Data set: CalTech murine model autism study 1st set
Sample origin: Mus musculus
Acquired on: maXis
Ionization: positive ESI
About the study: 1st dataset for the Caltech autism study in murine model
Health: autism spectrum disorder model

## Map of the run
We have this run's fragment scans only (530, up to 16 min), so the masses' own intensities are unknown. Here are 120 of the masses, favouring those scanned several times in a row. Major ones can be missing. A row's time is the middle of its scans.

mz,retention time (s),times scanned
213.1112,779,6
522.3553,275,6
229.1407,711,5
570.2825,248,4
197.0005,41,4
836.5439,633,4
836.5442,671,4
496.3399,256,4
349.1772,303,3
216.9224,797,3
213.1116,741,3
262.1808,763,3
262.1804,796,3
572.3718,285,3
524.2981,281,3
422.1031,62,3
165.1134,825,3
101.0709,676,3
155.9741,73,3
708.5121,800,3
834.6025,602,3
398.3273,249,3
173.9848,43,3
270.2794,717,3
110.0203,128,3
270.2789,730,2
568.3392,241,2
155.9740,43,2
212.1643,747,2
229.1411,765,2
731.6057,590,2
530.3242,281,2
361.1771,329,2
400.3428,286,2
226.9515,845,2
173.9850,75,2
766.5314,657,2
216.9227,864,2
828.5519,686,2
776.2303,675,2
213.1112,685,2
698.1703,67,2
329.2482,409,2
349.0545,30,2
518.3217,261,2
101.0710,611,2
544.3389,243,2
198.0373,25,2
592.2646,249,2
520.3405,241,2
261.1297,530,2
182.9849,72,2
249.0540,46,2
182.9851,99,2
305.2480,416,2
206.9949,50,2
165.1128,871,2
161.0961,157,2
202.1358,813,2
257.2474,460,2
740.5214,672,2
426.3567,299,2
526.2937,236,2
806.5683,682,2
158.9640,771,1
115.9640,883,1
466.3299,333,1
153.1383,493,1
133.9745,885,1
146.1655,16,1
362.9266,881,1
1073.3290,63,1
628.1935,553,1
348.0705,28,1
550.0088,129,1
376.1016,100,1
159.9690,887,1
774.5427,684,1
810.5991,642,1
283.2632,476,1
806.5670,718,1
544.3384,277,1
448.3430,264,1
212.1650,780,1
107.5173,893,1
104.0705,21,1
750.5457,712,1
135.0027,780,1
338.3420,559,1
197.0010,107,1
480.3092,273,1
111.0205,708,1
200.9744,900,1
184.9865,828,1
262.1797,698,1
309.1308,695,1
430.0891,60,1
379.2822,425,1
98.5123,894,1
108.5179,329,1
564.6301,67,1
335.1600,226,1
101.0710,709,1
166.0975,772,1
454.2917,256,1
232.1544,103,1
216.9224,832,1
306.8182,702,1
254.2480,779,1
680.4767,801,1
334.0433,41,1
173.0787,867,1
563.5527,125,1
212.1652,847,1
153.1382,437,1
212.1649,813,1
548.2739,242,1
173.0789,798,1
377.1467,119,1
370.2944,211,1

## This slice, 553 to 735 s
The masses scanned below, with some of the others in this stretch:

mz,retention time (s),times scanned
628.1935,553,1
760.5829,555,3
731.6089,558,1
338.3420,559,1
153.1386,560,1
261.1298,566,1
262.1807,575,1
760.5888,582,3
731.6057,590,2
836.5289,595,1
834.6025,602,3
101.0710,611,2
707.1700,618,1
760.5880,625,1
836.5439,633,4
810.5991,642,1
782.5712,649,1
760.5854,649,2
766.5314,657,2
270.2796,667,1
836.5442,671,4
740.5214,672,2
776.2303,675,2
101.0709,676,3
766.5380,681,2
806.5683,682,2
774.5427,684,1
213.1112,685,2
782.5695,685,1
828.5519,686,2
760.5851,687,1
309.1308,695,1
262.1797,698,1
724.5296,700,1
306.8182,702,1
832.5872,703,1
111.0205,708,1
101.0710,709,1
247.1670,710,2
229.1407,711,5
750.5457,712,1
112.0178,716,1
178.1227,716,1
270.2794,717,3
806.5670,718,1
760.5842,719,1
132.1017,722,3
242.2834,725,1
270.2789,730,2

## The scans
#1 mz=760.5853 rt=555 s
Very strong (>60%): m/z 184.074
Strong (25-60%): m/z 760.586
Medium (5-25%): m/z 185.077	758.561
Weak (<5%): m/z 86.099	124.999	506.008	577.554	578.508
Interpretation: Lipid: PC 34:1 (C42H82NO8P, [M+H]+). Sum composition; the individual chains are not resolved.

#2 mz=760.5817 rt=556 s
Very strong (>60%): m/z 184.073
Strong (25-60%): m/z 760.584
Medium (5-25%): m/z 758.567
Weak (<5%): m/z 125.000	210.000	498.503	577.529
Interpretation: Lipid: PC 34:1 (C42H82NO8P, [M+H]+).
Peak assignments:
- 125.000 C2H6O4P+
- 184.073 C5H15NO4P+
- 760.584 C42H83NO8P+ (precursor)

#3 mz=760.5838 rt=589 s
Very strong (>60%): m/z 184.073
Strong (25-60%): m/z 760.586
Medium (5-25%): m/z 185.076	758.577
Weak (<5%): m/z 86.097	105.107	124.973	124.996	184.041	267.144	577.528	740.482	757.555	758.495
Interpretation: PC 34:1, C42H82NO8P, [M+H]+; phosphatidylcholine by its class-specific fragments. Sum composition; the individual chains are not resolved.
Peak assignments:
- 184.073 C5H15NO4P+
- 760.586 C42H83NO8P+ (precursor)

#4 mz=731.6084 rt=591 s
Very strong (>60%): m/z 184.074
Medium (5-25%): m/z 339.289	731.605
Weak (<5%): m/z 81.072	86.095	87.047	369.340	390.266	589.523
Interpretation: Lipid: SM 36:1;O2 (C41H83N2O6P, [M+H]+). Sum composition; the individual chains are not resolved.

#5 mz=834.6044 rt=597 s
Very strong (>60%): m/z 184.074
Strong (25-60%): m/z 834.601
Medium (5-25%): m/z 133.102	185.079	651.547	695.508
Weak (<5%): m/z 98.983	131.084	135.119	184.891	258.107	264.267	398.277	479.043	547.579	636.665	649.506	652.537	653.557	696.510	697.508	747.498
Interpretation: phosphatidylcholine; PC 40:6; C48H84NO8P; [M+H]+. Only the total of carbons and double bonds is known.
Peak assignments:
- 133.102 C10H13+
- 747.498 C43H72O8P+ (C5H13N lost)
- 834.601 C48H85NO8P+ (precursor)

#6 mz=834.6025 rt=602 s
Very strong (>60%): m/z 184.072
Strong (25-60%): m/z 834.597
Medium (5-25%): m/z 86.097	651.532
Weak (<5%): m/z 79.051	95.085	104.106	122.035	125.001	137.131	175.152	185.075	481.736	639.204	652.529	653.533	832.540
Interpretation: PC 40:6, C48H84NO8P, [M+H]+; phosphatidylcholine by its class-specific fragments. Only the total of carbons and double bonds is known.
Peak assignments:
- 86.097 C5H12N+
- 184.072 C5H15NO4P+
- 834.597 C48H85NO8P+ (precursor)

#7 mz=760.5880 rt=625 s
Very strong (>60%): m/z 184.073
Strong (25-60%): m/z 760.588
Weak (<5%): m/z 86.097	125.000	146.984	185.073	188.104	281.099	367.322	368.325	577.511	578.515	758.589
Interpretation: Ion C42H83NO8P+, likely [M+H]+ of C42H82NO8P; structure open. Estimated probability 1.00. Class: Glycerophospholipids.
Peak assignments:
- 184.073 C5H15NO4P+
- 760.588 C42H83NO8P+ (precursor)

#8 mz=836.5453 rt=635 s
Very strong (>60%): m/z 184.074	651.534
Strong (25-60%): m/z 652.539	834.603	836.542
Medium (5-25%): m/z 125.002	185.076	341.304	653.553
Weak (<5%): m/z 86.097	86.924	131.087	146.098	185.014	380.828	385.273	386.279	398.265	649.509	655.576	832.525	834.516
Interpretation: Fragments are those of a phosphatidylserine. Mass fits PS 40:6, C46H78NO10P, as [M+H]+. Sum composition; the individual chains are not resolved.
Peak assignments:
- 341.304 C21H41O3+
- 652.539 C39H75NO4P+ (C7H4O6 lost)
- 653.553 C43H73O4+ (C3H6NO6P lost)
- 836.542 C46H79NO10P+ (precursor)

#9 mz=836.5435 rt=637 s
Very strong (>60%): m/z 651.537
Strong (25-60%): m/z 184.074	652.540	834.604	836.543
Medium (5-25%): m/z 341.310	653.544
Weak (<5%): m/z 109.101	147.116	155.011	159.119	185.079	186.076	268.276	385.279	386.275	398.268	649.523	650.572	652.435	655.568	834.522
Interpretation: PS 40:6, C46H78NO10P, [M+H]+; phosphatidylserine by its class-specific fragments.

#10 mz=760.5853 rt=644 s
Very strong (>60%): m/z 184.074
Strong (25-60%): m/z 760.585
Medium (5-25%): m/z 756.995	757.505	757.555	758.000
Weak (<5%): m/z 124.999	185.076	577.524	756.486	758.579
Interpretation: [M+H]+ of PC 34:1, C42H82NO8P (rule-based lipid annotation).
Peak assignments:
- 184.074 C5H15NO4P+
- 760.585 C42H83NO8P+ (precursor)

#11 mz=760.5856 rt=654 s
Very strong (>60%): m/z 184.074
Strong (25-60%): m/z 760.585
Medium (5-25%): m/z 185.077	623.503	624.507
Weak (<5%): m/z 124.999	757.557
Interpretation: phosphatidylcholine; PC 34:1; C42H82NO8P; [M+H]+. Sum composition; the individual chains are not resolved.
Peak assignments:
- 124.999 C2H6O4P+
- 760.585 C42H83NO8P+ (precursor)

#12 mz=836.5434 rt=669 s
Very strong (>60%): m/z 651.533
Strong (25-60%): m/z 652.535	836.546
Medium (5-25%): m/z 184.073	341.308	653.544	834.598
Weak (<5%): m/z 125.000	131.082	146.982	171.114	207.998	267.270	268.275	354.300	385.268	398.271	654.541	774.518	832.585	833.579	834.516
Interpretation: Ion C46H79NO10P+, likely [M+H]+ of C46H78NO10P; structure open. Estimated probability 0.96. Class: Glycerophospholipids.
Peak assignments:
- 184.073 C5H15NO4P+
- 354.300 C21H40NO3+
- 836.546 C46H79NO10P+ (precursor)

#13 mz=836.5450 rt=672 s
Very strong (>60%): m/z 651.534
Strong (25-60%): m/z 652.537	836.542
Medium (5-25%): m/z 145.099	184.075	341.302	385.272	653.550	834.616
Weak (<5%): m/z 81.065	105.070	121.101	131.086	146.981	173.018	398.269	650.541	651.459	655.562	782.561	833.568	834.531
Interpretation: Ion C46H79NO10P+, likely [M+H]+ of C46H78NO10P; structure open. Estimated probability 0.93. Class: Glycerophospholipids.
Peak assignments:
- 341.302 C21H41O3+
- 653.550 C43H73O4+ (C3H6NO6P lost)
- 655.562 C43H75O4+ (C3H4NO6P lost)
- 836.542 C46H79NO10P+ (precursor)

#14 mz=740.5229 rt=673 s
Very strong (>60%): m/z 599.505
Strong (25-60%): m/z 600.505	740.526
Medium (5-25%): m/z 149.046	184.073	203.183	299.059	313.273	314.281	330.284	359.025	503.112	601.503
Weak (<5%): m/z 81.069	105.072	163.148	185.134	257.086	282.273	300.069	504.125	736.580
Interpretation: Composition C41H75NO8P+; not identified further. Estimated probability 1.00. Class: Glycerophospholipids.
Peak assignments:
- 81.069 C6H9+
- 184.073 C5H15NO4P+
- 313.273 C19H37O3+
- 599.505 C39H67O4+ (C2H8NO4P lost)
- 600.505 C35H71NO4P+ (C6H4O4 lost)
- 740.526 C41H75NO8P+ (precursor)

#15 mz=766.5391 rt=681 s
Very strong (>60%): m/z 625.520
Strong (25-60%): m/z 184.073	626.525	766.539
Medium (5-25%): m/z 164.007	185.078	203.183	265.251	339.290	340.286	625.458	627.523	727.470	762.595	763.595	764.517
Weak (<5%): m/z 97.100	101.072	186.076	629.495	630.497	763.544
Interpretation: Composition C43H77NO8P+; not identified further. Estimated probability 0.98. Class: Glycerophospholipids.
Peak assignments:
- 184.073 C5H15NO4P+
- 265.251 C18H33O+
- 339.290 C21H39O3+
- 625.458 C36H66O6P+ (C7H11NO2 lost)
- 625.520 C41H69O4+ (C2H8NO4P lost)
- 630.497 C39H69NO3P+ (C4H8O5 lost)
- 766.539 C43H77NO8P+ (precursor)

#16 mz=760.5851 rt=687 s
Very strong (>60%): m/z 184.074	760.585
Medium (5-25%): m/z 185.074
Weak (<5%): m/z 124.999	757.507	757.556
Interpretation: Fragments are those of a phosphatidylcholine. Mass fits PC 34:1, C42H82NO8P, as [M+H]+. Sum composition; the individual chains are not resolved.
Peak assignments:
- 184.074 C5H15NO4P+
- 760.585 C42H83NO8P+ (precursor)

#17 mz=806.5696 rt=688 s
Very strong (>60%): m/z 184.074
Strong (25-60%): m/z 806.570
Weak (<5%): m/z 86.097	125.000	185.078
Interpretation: Lipid PC 38:6 (C46H80NO8P, [M+H]+); chains and positions are not fixed. Estimated probability 0.96.
Peak assignments:
- 125.000 C2H6O4P+
- 184.074 C5H15NO4P+
- 806.570 C46H81NO8P+ (precursor)

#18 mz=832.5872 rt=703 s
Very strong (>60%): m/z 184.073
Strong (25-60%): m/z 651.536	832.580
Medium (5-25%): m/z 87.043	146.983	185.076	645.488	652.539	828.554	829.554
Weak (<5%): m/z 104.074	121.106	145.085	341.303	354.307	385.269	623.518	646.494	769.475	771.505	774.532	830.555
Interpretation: Ion C48H83NO8P+, likely [M+H]+ of C48H82NO8P; structure open. Estimated probability 0.75. Class: Glycerophospholipids.
Peak assignments:
- 87.043 C4H7O2+
- 146.983 C4H4O4P+
- 184.073 C5H15NO4P+
- 832.580 C48H83NO8P+ (precursor)

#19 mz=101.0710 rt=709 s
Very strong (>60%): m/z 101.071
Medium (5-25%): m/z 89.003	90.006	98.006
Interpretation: Ion C4H9N2O+, likely [M+H]+ of C4H8N2O; structure open.

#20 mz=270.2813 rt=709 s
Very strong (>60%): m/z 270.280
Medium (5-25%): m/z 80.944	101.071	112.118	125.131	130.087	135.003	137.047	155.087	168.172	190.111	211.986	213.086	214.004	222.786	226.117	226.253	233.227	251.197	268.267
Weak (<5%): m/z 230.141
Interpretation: No annotation.

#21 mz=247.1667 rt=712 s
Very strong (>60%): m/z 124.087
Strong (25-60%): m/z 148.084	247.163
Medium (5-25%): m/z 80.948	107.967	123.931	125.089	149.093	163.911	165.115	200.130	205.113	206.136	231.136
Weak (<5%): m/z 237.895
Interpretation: Possibly a dimer of the ion at 124.087. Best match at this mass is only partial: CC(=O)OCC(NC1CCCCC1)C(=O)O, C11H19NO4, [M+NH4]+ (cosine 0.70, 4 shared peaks).

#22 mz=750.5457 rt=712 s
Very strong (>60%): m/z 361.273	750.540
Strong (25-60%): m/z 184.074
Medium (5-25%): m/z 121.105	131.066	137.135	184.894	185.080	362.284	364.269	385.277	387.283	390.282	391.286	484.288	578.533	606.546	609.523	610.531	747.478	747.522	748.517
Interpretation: Best ion formula, uncertain: C43H77NO7P+. Estimated probability 0.85. Class: Glycerophospholipids.
Peak assignments:
- 184.074 C5H15NO4P+
- 185.080 C9H13O4+
- 361.273 C23H37O3+
- 362.284 C26H36N+
- 385.277 C28H35N+•
- 606.546 C38H72NO4+ (C5H5O3P lost)
- 609.523 C41H69O3+ (C2H8NO4P lost)
- 610.531 C37H73NO3P+ (C6H4O4 lost)
- 750.540 C43H77NO7P+ (precursor)

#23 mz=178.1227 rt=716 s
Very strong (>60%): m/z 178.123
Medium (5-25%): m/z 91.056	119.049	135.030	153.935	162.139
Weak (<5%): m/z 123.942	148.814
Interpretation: Composition C11H16NO+; not identified further. This scan alone may not settle the call.

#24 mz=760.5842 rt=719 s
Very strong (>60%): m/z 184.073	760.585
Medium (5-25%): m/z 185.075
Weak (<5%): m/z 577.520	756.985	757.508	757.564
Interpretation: Lipid: PC 34:1 (C42H82NO8P, [M+H]+).
Peak assignments:
- 184.073 C5H15NO4P+
- 760.585 C42H83NO8P+ (precursor)

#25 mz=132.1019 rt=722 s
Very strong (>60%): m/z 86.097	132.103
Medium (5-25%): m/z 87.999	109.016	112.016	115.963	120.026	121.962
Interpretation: Composition C6H14NO2+; not identified further. This scan alone may not settle the call.

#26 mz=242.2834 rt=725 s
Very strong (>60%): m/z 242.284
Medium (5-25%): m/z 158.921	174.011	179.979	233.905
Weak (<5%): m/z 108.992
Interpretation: Composition C16H36N+; not identified further.

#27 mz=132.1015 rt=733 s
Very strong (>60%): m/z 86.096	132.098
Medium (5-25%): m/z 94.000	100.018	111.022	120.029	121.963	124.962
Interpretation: Tentative formulas, best first: C6H14NO2+, score 0.15. Mass differences fit CH2O2 to 86.096. Small ions: 86.096 C5H12N+. Possible markers: 86.096 (leucine or isoleucine immonium).

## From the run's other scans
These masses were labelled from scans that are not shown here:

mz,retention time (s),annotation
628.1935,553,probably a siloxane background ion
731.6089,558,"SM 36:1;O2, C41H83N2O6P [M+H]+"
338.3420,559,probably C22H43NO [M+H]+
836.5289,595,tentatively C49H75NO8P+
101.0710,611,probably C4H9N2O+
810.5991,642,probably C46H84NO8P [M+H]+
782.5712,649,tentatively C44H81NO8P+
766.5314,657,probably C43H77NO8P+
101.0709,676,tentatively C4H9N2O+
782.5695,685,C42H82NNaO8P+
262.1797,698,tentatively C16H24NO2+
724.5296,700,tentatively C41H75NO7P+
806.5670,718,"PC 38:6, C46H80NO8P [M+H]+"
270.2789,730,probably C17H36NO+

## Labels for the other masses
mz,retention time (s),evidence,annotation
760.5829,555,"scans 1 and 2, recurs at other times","PC 34:1, C42H82NO8P [M+H]+ (perhaps background, or a peak's tail)"
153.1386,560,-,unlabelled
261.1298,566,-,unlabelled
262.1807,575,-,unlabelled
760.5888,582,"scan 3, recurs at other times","PC 34:1, C42H82NO8P [M+H]+ (perhaps background, or a peak's tail)"
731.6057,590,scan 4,"SM 36:1;O2, C41H83N2O6P [M+H]+"
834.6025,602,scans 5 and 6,"PC 40:6, C48H84NO8P [M+H]+"
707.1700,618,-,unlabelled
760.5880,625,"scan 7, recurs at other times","probably C42H82NO8P [M+H]+ (perhaps background, or a peak's tail)"
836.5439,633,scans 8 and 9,"PS 40:6, C46H78NO10P [M+H]+"
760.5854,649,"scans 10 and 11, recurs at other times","PC 34:1, C42H82NO8P [M+H]+ (perhaps background, or a peak's tail)"
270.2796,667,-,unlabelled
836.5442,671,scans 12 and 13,probably C46H78NO10P [M+H]+
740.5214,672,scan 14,C41H75NO8P+
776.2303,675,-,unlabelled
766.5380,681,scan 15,C43H77NO8P+
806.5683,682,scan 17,"PC 38:6, C46H80NO8P [M+H]+"
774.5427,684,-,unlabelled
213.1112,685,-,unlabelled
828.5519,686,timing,probably [M+Na]+ of the molecule that gives 806.5683 (PC 38:6)
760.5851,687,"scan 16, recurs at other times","PC 34:1, C42H82NO8P [M+H]+ (perhaps background, or a peak's tail)"
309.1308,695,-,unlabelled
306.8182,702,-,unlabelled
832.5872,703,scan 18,probably C48H82NO8P [M+H]+
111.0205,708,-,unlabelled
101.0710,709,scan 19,probably C4H8N2O [M+H]+
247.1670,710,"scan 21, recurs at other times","unlabelled (perhaps background, or a peak's tail)"
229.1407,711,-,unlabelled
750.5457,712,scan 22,tentatively C43H77NO7P+
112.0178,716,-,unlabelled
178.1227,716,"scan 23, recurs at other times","probably C11H16NO+ (perhaps background, or a peak's tail)"
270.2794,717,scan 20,unlabelled
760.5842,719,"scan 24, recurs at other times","PC 34:1, C42H82NO8P [M+H]+ (perhaps background, or a peak's tail)"
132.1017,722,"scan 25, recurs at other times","probably C6H14NO2+ (perhaps background, or a peak's tail)"
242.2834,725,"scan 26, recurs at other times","probably C16H36N+ (perhaps background, or a peak's tail)"

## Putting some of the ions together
- At 682 s, 2 masses probably come from one molecule, PC 38:6 (C46H80NO8P): 806.5683 [M+H]+ and 828.5519 [M+Na]+.